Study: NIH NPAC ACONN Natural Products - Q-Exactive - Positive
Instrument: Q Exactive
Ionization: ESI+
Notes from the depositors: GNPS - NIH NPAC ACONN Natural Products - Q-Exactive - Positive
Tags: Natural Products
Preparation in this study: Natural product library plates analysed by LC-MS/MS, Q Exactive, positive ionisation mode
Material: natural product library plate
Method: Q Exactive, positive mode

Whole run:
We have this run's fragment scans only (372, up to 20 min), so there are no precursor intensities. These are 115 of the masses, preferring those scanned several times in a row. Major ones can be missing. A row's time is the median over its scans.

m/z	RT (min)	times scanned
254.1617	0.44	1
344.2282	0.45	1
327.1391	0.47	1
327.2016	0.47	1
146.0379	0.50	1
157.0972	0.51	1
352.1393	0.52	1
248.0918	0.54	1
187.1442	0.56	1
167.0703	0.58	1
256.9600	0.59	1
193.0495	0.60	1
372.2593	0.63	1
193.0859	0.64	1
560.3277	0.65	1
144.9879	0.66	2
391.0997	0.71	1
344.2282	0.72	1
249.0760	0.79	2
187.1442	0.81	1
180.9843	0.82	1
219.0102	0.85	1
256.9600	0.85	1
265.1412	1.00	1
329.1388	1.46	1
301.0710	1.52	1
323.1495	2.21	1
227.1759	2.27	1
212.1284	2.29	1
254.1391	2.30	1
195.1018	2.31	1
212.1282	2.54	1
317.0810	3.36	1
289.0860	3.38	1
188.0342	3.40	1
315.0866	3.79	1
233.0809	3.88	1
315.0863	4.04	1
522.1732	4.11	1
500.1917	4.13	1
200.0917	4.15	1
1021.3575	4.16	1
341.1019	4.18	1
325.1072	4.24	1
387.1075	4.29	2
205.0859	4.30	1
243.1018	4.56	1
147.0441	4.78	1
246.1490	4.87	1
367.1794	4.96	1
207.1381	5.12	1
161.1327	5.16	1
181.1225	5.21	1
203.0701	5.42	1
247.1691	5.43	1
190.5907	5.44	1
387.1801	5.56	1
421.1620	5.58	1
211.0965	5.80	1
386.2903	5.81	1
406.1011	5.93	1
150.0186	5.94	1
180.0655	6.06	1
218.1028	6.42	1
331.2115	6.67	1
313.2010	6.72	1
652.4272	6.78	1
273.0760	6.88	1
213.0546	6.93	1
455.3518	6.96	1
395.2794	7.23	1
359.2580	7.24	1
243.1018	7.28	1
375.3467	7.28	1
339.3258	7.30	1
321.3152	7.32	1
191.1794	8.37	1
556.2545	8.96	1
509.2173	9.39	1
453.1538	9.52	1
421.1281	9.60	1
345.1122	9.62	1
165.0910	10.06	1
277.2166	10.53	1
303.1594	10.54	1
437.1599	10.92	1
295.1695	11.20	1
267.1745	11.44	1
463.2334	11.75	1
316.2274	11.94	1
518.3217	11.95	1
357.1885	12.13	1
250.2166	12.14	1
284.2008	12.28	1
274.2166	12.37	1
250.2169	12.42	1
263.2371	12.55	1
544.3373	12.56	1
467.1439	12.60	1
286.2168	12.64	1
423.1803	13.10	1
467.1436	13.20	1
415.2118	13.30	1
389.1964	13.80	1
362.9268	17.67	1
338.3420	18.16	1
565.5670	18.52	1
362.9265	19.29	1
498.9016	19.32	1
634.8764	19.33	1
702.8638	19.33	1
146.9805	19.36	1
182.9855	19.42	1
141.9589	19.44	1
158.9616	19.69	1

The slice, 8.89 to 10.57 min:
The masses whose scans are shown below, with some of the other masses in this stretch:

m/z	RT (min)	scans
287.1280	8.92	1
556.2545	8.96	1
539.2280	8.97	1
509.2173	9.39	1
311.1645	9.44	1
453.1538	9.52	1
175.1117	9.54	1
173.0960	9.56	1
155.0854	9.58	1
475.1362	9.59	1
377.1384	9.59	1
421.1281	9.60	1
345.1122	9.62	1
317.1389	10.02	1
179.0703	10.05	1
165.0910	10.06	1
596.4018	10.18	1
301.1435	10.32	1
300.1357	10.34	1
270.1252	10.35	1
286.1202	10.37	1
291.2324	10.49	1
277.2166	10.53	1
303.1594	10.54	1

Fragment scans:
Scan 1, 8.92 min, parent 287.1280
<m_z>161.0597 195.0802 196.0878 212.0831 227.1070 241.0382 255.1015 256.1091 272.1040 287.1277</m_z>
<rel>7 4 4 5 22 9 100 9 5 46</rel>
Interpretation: C17H19O4+; most likely C17H18O4 as [M+H]+. No structure assigned. Estimated probability 0.76.
Fragment ions: 161.0597 C10H9O2+; 195.0802 C14H11O+ (C3H8O3 lost); 227.1070 C15H15O2+ (C2H4O2 lost); 255.1015 C16H15O3+ (CH4O lost); 287.1277 C17H19O4+ (precursor)

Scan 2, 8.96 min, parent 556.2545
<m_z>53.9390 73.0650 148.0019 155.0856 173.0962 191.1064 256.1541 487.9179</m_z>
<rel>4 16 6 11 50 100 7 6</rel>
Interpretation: C30H38NO9+; most likely C30H34O9 as [M+NH4]+. No structure assigned. Estimated probability 0.72.
Fragment ions: 73.0650 C4H9O+; 155.0856 C12H11+; 173.0962 C12H13O+; 191.1064 C12H15O2+; 256.1541 C13H22NO4+

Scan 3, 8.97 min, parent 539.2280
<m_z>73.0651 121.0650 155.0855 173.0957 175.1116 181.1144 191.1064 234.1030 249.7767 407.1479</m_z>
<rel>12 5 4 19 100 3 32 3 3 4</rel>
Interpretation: Appears at about the same time as scan 2, and together they fit one molecule, C30H34O9, as [M+NH4]+ there and [M+H]+ here. That would make the ion C30H35O9+.
Fragment ions: 73.0651 C4H9O+; 121.0650 C8H9O+; 173.0957 C12H13O+; 175.1116 C12H15O+; 191.1064 C12H15O2+; 407.1479 C24H23O6+

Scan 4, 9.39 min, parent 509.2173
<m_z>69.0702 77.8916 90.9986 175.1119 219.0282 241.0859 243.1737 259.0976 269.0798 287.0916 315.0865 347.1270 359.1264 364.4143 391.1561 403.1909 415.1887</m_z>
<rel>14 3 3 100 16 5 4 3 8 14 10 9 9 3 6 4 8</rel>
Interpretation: Tentative composition C29H33O8+. Estimated probability 0.56.
Fragment ions: 69.0702 C5H9+; 175.1119 C12H15O+; 219.0282 C11H7O5+; 241.0859 C15H13O3+; 287.0916 C16H15O5+; 315.0865 C17H15O6+; 347.1270 C22H19O4+

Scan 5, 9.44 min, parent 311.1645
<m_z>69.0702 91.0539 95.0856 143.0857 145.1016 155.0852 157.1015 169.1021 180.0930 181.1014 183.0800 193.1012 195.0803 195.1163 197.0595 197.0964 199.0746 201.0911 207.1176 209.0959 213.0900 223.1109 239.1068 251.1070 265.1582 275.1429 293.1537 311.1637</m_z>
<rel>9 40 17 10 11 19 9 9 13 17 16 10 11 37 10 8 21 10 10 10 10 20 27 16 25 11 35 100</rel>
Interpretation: Ion formula C20H23O3+; adduct and structure open. Estimated probability 0.99.
Fragment ions: 69.0702 C5H9+; 91.0539 C7H7+; 95.0856 C7H11+; 143.0857 C11H11+; 145.1016 C11H13+; 155.0852 C12H11+; 157.1015 C12H13+; 169.1021 C13H13+; 180.0930 C14H12+•; 181.1014 C14H13+; 183.0800 C13H11O+; 193.1012 C15H13+; 195.0803 C14H11O+; 195.1163 C15H15+; 197.0595 C13H9O2+; 197.0964 C14H13O+; 199.0746 C13H11O2+; 201.0911 C13H13O2+; 207.1176 C16H15+; 209.0959 C15H13O+; 223.1109 C16H15O+ (C4H8O2 lost); 239.1068 C16H15O2+ (C4H8O lost); 251.1070 C17H15O2+ (C3H8O lost); 265.1582 C19H21O+ (CH2O2 lost); 275.1429 C20H19O+ (2 H2O lost); 293.1537 C20H21O2+ (H2O lost); 311.1637 C20H23O3+ (precursor)

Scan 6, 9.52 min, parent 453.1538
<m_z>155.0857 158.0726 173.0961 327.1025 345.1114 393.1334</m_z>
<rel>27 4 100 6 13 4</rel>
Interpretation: methyl 3-(3,4-dihydroxyphenyl)-2-[(2,2-dimethylchromen-6-yl)methyl]-4-methoxy-5-oxofuran-2-carboxylate, C25H24O8, [M+H]+, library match (level 2). SMILES COC(=O)C1(Cc2ccc3c(c2)C=CC(C)(C)O3)OC(=O)C(OC)=C1c1ccc(O)c(O)c1.
Fragment ions: 155.0857 C12H11+; 173.0961 C12H13O+ from *Cc1ccc2c(c1)C=CC(C)(C)O2; 327.1025 C22H15O3+; 345.1114 C22H17O4+; 393.1334 C23H21O6+ (C2H4O2 lost)

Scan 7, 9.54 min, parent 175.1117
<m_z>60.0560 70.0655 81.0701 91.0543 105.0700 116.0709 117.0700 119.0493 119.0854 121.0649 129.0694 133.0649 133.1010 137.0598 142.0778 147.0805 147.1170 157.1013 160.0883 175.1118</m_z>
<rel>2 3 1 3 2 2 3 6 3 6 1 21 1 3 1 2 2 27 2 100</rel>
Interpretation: The ion is best explained as C12H15O+.
Fragment ions: 81.0701 C6H9+ (C6H6O lost); 91.0543 C7H7+ (C5H8O lost); 105.0700 C8H9+ (C4H6O lost); 117.0700 C9H9+ (C3H6O lost); 119.0493 C8H7O+ (C4H8 lost); 119.0854 C9H11+ (C3H4O lost); 121.0649 C8H9O+ (C4H6 lost); 129.0694 C10H9+ (C2H6O lost); 133.0649 C9H9O+ (C3H6 lost); 133.1010 C10H13+ (C2H2O lost); 147.0805 C10H11O+ (C2H4 lost); 147.1170 C11H15+ (CO lost); 157.1013 C12H13+ (H2O lost); 175.1118 C12H15O+ (precursor)

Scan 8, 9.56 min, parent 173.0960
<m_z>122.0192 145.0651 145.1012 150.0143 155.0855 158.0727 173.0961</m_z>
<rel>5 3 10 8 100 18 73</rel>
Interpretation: Ion formula C12H13O+; adduct and structure open. Estimated probability 1.00.
Fragment ions: 145.1012 C11H13+ (CO lost); 155.0855 C12H11+ (H2O lost); 158.0727 C11H10O+•; 173.0961 C12H13O+ (precursor)

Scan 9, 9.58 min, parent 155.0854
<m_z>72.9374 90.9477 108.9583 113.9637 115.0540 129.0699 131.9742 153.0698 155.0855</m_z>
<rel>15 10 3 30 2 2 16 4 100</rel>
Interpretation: Ion formula C12H11+; adduct and structure open. This ion alone may not settle the call.

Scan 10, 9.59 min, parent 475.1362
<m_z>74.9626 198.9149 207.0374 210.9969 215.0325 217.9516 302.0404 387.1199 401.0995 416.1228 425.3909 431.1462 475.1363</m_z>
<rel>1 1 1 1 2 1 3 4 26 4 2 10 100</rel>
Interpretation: Appears at about the same time as scan 6, and together they fit one molecule, C25H24O8, as [M+H]+ there and [M+Na]+ here. [M+Na]+ of methyl 3-(3,4-dihydroxyphenyl)-2-[(2,2-dimethylchromen-6-yl)methyl]-4-methoxy-5-oxofuran-2-carboxylate (C25H24O8); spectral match. COC(=O)C1(Cc2ccc3c(c2)C=CC(C)(C)O3)OC(=O)C(OC)=C1c1ccc(O)c(O)c1.
Fragment ions: 302.0404 C13H11NaO7+•; 387.1199 C22H20NaO5+ (C3H4O3 lost); 401.0995 C22H18NaO6+ (C3H6O2 lost); 416.1228 C23H21NaO6+•; 431.1462 C24H24NaO6+ (CO2 lost); 475.1363 C25H24NaO8+ (precursor)

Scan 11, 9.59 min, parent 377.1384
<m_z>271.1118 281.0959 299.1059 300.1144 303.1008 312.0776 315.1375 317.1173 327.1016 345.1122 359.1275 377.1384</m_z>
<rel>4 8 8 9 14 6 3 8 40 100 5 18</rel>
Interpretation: Ion formula C23H21O5+; adduct and structure open. Estimated probability 0.99.
Fragment ions: 281.0959 C21H13O+; 299.1059 C21H15O2+ (C2H6O3 lost); 303.1008 C20H15O3+ (C3H6O2 lost); 317.1173 C21H17O3+ (C2H4O2 lost); 327.1016 C22H15O3+; 345.1122 C22H17O4+ (CH4O lost); 359.1275 C23H19O4+ (H2O lost); 377.1384 C23H21O5+ (precursor)

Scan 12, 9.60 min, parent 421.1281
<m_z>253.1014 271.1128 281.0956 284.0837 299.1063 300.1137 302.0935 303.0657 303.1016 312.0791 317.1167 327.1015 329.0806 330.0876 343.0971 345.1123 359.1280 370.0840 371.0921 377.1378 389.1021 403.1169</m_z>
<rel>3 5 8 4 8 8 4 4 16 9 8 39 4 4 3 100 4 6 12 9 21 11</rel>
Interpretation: Ion formula C24H21O7+; adduct and structure open. Estimated probability 0.92.
Fragment ions: 281.0956 C21H13O+; 299.1063 C21H15O2+; 303.0657 C19H11O4+; 303.1016 C20H15O3+; 317.1167 C21H17O3+; 327.1015 C22H15O3+ (C2H6O4 lost); 329.0806 C21H13O4+ (C3H8O3 lost); 345.1123 C22H17O4+ (C2H4O3 lost); 359.1280 C23H19O4+ (CH2O3 lost); 371.0921 C23H15O5+; 377.1378 C23H21O5+ (CO2 lost); 389.1021 C23H17O6+ (CH4O lost); 403.1169 C24H19O6+ (H2O lost)

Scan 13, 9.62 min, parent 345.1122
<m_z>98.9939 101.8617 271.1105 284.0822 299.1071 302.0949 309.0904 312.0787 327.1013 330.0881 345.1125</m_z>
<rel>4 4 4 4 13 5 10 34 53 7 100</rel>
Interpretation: Ion formula C22H17O4+; adduct and structure open. Estimated probability 0.99.
Fragment ions: 299.1071 C21H15O2+ (CH2O2 lost); 309.0904 C22H13O2+ (2 H2O lost); 312.0787 C21H12O3+•; 327.1013 C22H15O3+ (H2O lost); 330.0881 C21H14O4+•; 345.1125 C22H17O4+ (precursor)

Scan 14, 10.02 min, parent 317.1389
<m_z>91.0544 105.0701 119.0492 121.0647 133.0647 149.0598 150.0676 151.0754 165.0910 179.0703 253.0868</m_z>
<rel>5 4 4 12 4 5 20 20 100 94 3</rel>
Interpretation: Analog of Chrysotoxine (COc1ccc(CCc2cc(OC)c(O)c(OC)c2)cc1OC); mass difference -2.0157, -H2. That gives C18H20O5 ([M+H]+). Likely change: two fewer hydrogens (one more ring or double bond). Treat the relationship as a lead only.
Fragment ions: 91.0544 C7H7+; 105.0701 C8H9+; 119.0492 C8H7O+; 121.0647 C8H9O+; 133.0647 C9H9O+; 149.0598 C9H9O2+; 150.0676 C9H10O2+•; 151.0754 C9H11O2+; 165.0910 C10H13O2+; 179.0703 C10H11O3+; 253.0868 C16H13O3+

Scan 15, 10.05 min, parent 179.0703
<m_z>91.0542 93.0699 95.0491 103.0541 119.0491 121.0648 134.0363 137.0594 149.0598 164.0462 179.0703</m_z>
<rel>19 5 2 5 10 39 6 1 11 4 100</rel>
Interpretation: Ion formula C10H11O3+; adduct and structure open. Estimated probability 1.00.
Fragment ions: 91.0542 C7H7+ (C3H4O3 lost); 93.0699 C7H9+ (C3H2O3 lost); 95.0491 C6H7O+ (C4H4O2 lost); 103.0541 C8H7+ (C2H4O3 lost); 119.0491 C8H7O+ (C2H4O2 lost); 121.0648 C8H9O+ (C2H2O2 lost); 134.0363 C8H6O2+•; 149.0598 C9H9O2+ (CH2O lost); 164.0462 C9H8O3+•; 179.0703 C10H11O3+ (precursor)

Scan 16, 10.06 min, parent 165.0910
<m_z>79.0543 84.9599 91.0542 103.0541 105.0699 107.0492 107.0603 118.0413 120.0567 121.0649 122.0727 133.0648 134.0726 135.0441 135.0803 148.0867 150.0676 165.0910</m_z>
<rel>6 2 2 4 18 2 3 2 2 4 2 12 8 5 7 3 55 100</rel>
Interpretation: Ion formula C10H13O2+; adduct and structure open. Estimated probability 1.00.
Fragment ions: 79.0543 C6H7+ (C4H6O2 lost); 103.0541 C8H7+ (C2H6O2 lost); 105.0699 C8H9+ (C2H4O2 lost); 121.0649 C8H9O+ (C2H4O lost); 133.0648 C9H9O+ (CH4O lost); 134.0726 C9H10O+•; 135.0441 C8H7O2+ (C2H6 lost); 135.0803 C9H11O+ (CH2O lost); 150.0676 C9H10O2+•; 165.0910 C10H13O2+ (precursor)
Structure candidates, most likely first: 1-(3,4-dimethoxyphenyl)ethanol, COc1ccc(C(C)O)cc1OC as [M+H-H2O]+ 0.26; 3,4-Dimethoxystyrene, C=Cc1ccc(OC)c(OC)c1 as [M+H]+ 0.04; 3,4-Dimethoxyphenethyl alcohol, COc1ccc(CCO)cc1OC as [M+H-H2O]+ 0.04; none of these 0.66

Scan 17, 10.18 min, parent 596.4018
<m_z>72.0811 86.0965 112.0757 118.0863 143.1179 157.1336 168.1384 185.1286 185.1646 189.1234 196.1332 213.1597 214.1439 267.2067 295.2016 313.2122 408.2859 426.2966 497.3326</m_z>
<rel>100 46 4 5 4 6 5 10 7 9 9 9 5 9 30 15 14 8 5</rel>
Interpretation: [M+H]+ of C30H53N5O7; a weak lead is Isariin B, CCCCCCC1CC(=O)NCC(=O)NC(C(C)C)C(=O)NC(CC(C)C)C(=O)NC(C)C(=O)NC(C(C)C)C(=O)O1 or something close to it. Estimated probability 0.51.
Fragment ions: 72.0811 C4H10N+; 86.0965 C5H12N+; 112.0757 C6H10NO+; 118.0863 C5H12NO2+; 157.1336 C8H17N2O+; 168.1384 C10H18NO+; 185.1286 C9H17N2O2+; 185.1646 C10H21N2O+; 189.1234 C8H17N2O3+; 196.1332 C11H18NO2+; 213.1597 C11H21N2O2+; 214.1439 C11H20NO3+; 267.2067 C15H27N2O2+; 295.2016 C16H27N2O3+; 313.2122 C16H29N2O4+; 408.2859 C22H38N3O4+; 426.2966 C22H40N3O5+; 497.3326 C25H45N4O6+ (C5H9NO lost)
Structure candidates for C30H53N5O7 [M+H]+, most likely first: Isariin B, CCCCCCC1CC(=O)NCC(=O)NC(C(C)C)C(=O)NC(CC(C)C)C(=O)NC(C)C(=O)NC(C(C)C)C(=O)O1 0.29; CCCCC(C)C1CC(=O)NCC(=O)NC(C(C)C)C(=O)NC(CC(C)C)C(=O)NC(C)C(=O)NC(C(C)C)C(=O)O1 0.19; none of these 0.52

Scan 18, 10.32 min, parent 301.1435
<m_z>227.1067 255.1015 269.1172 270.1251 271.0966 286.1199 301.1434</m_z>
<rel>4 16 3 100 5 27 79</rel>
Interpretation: 2,3,5,7-tetramethoxy-9,10-dihydrophenanthrene, C18H20O4, [M+H]+, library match (level 2). SMILES COc1cc2c(c(OC)c1)-c1cc(OC)c(OC)cc1CC2.
Fragment ions: 227.1067 C15H15O2+ (C3H6O2 lost); 255.1015 C16H15O3+ (C2H6O lost); 269.1172 C17H17O3+ (CH4O lost); 270.1251 C17H18O3+•; 271.0966 C16H15O4+ (C2H6 lost); 286.1199 C17H18O4+•; 301.1434 C18H21O4+ (precursor)

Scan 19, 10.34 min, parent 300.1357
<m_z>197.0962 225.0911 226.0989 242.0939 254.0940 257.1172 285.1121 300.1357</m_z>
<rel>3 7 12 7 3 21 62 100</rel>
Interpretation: Tentative formulas, best first: C14H23NO4P+, score 0.32. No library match.

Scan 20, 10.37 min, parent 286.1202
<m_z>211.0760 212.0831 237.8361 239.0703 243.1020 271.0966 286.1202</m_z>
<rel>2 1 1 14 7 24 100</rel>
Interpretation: Reads as metal adduct ion. Estimated probability 0.63.

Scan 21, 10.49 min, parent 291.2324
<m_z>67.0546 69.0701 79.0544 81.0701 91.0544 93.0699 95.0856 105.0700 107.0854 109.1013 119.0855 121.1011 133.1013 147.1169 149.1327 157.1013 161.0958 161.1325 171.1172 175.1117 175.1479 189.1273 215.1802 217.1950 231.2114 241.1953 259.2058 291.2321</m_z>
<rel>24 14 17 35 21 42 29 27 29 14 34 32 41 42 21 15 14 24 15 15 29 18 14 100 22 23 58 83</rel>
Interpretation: Ion formula C19H31O2+; adduct and structure open. Estimated probability 1.00.
Fragment ions: 67.0546 C5H7+; 69.0701 C5H9+; 79.0544 C6H7+; 81.0701 C6H9+; 91.0544 C7H7+; 93.0699 C7H9+; 95.0856 C7H11+; 105.0700 C8H9+; 107.0854 C8H11+; 109.1013 C8H13+; 119.0855 C9H11+; 121.1011 C9H13+; 133.1013 C10H13+; 147.1169 C11H15+; 149.1327 C11H17+; 157.1013 C12H13+; 161.0958 C11H13O+; 161.1325 C12H17+; 175.1117 C12H15O+; 175.1479 C13H19+; 189.1273 C13H17O+; 215.1802 C16H23+ (C3H8O2 lost); 217.1950 C16H25+ (C3H6O2 lost); 231.2114 C17H27+ (C2H4O2 lost); 241.1953 C18H25+; 259.2058 C18H27O+ (CH4O lost); 291.2321 C19H31O2+ (precursor)

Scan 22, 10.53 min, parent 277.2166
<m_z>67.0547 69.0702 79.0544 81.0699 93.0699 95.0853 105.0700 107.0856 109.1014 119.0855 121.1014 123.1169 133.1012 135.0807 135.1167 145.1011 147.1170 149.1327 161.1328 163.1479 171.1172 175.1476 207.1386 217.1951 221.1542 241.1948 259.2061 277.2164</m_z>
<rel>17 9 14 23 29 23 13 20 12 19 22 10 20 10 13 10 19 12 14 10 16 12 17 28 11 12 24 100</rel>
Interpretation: Ion formula C18H29O2+; adduct and structure open. Estimated probability 1.00.
Fragment ions: 67.0547 C5H7+; 69.0702 C5H9+; 79.0544 C6H7+; 81.0699 C6H9+; 93.0699 C7H9+; 95.0853 C7H11+; 105.0700 C8H9+; 107.0856 C8H11+; 109.1014 C8H13+; 119.0855 C9H11+; 121.1014 C9H13+; 123.1169 C9H15+; 133.1012 C10H13+; 135.0807 C9H11O+; 135.1167 C10H15+; 145.1011 C11H13+; 147.1170 C11H15+; 149.1327 C11H17+; 161.1328 C12H17+; 163.1479 C12H19+; 175.1476 C13H19+; 207.1386 C13H19O2+ (C5H10 lost); 217.1951 C16H25+ (C2H4O2 lost); 221.1542 C14H21O2+ (C4H8 lost); 241.1948 C18H25+ (2 H2O lost); 259.2061 C18H27O+ (H2O lost); 277.2164 C18H29O2+ (precursor)

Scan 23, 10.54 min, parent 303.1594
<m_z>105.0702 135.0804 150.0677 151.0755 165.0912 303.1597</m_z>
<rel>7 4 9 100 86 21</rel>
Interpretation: C18H23O4+; most likely C18H22O4 as [M+H]+. No structure assigned. Estimated probability 0.99. Likely class: Stilbenes.
Fragment ions: 105.0702 C8H9+; 135.0804 C9H11O+; 151.0755 C9H11O2+; 165.0912 C10H13O2+; 303.1597 C18H23O4+ (precursor)
Structure candidates for C18H22O4 [M+H]+, most likely first: Gigantol tetramethyl ether, COc1cc(CCc2ccc(OC)c(OC)c2)cc(OC)c1 0.24; 1-[2-(3,5-dimethoxyphenyl)ethyl]-3,5-dimethoxybenzene, COc1cc(CCc2cc(OC)cc(OC)c2)cc(OC)c1 0.07; COc1cc(Cc2c(C)cc(OC)cc2OC)cc(OC)c1 0.03; none of these 0.66

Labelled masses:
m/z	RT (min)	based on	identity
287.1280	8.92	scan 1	probably C17H18O4 [M+H]+
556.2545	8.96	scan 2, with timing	probably [M+NH4]+ of the molecule that gives 539.2280 (C30H34O9)
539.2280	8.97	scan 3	probably C30H34O9 [M+H]+
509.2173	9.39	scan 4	tentatively C29H33O8+
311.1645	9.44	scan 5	C20H23O3+
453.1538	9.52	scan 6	putatively methyl 3-(3,4-dihydroxyphenyl)-2-[(2,2-dimethylchromen-6-yl)methyl]-4-methoxy-5-oxofuran-2-carboxylate, C25H24O8 [M+H]+
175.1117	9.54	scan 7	C12H15O+
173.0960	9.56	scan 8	C12H13O+
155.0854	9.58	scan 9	probably C12H11+
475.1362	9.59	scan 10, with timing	probably [M+Na]+ of the molecule that gives 453.1538 (C25H24O8)
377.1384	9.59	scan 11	C23H21O5+
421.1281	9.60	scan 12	C24H21O7+
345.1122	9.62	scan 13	C22H17O4+
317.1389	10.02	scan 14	probably C18H20O5 [M+H]+
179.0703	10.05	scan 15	C10H11O3+
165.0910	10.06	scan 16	C10H13O2+
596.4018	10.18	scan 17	tentatively Isariin B or an isomer, C30H53N5O7 [M+H]+
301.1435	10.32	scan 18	putatively 2,3,5,7-tetramethoxy-9,10-dihydrophenanthrene, C18H20O4 [M+H]+
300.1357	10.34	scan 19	unlabelled
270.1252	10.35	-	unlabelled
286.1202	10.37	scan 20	probably a metal adduct ion
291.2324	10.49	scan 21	C19H31O2+
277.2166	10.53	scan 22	C18H29O2+
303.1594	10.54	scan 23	probably C18H22O4 [M+H]+

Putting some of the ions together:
- At 8.97 min, 2 masses probably come from one molecule, C30H34O9: 539.2280 [M+H]+ and 556.2545 [M+NH4]+.
- At 9.52 min, 2 masses probably come from one molecule, putatively methyl 3-(3,4-dihydroxyphenyl)-2-[(2,2-dimethylchromen-6-yl)methyl]-4-methoxy-5-oxofuran-2-carboxylate (C25H24O8): 453.1538 [M+H]+ and 475.1362 [M+Na]+.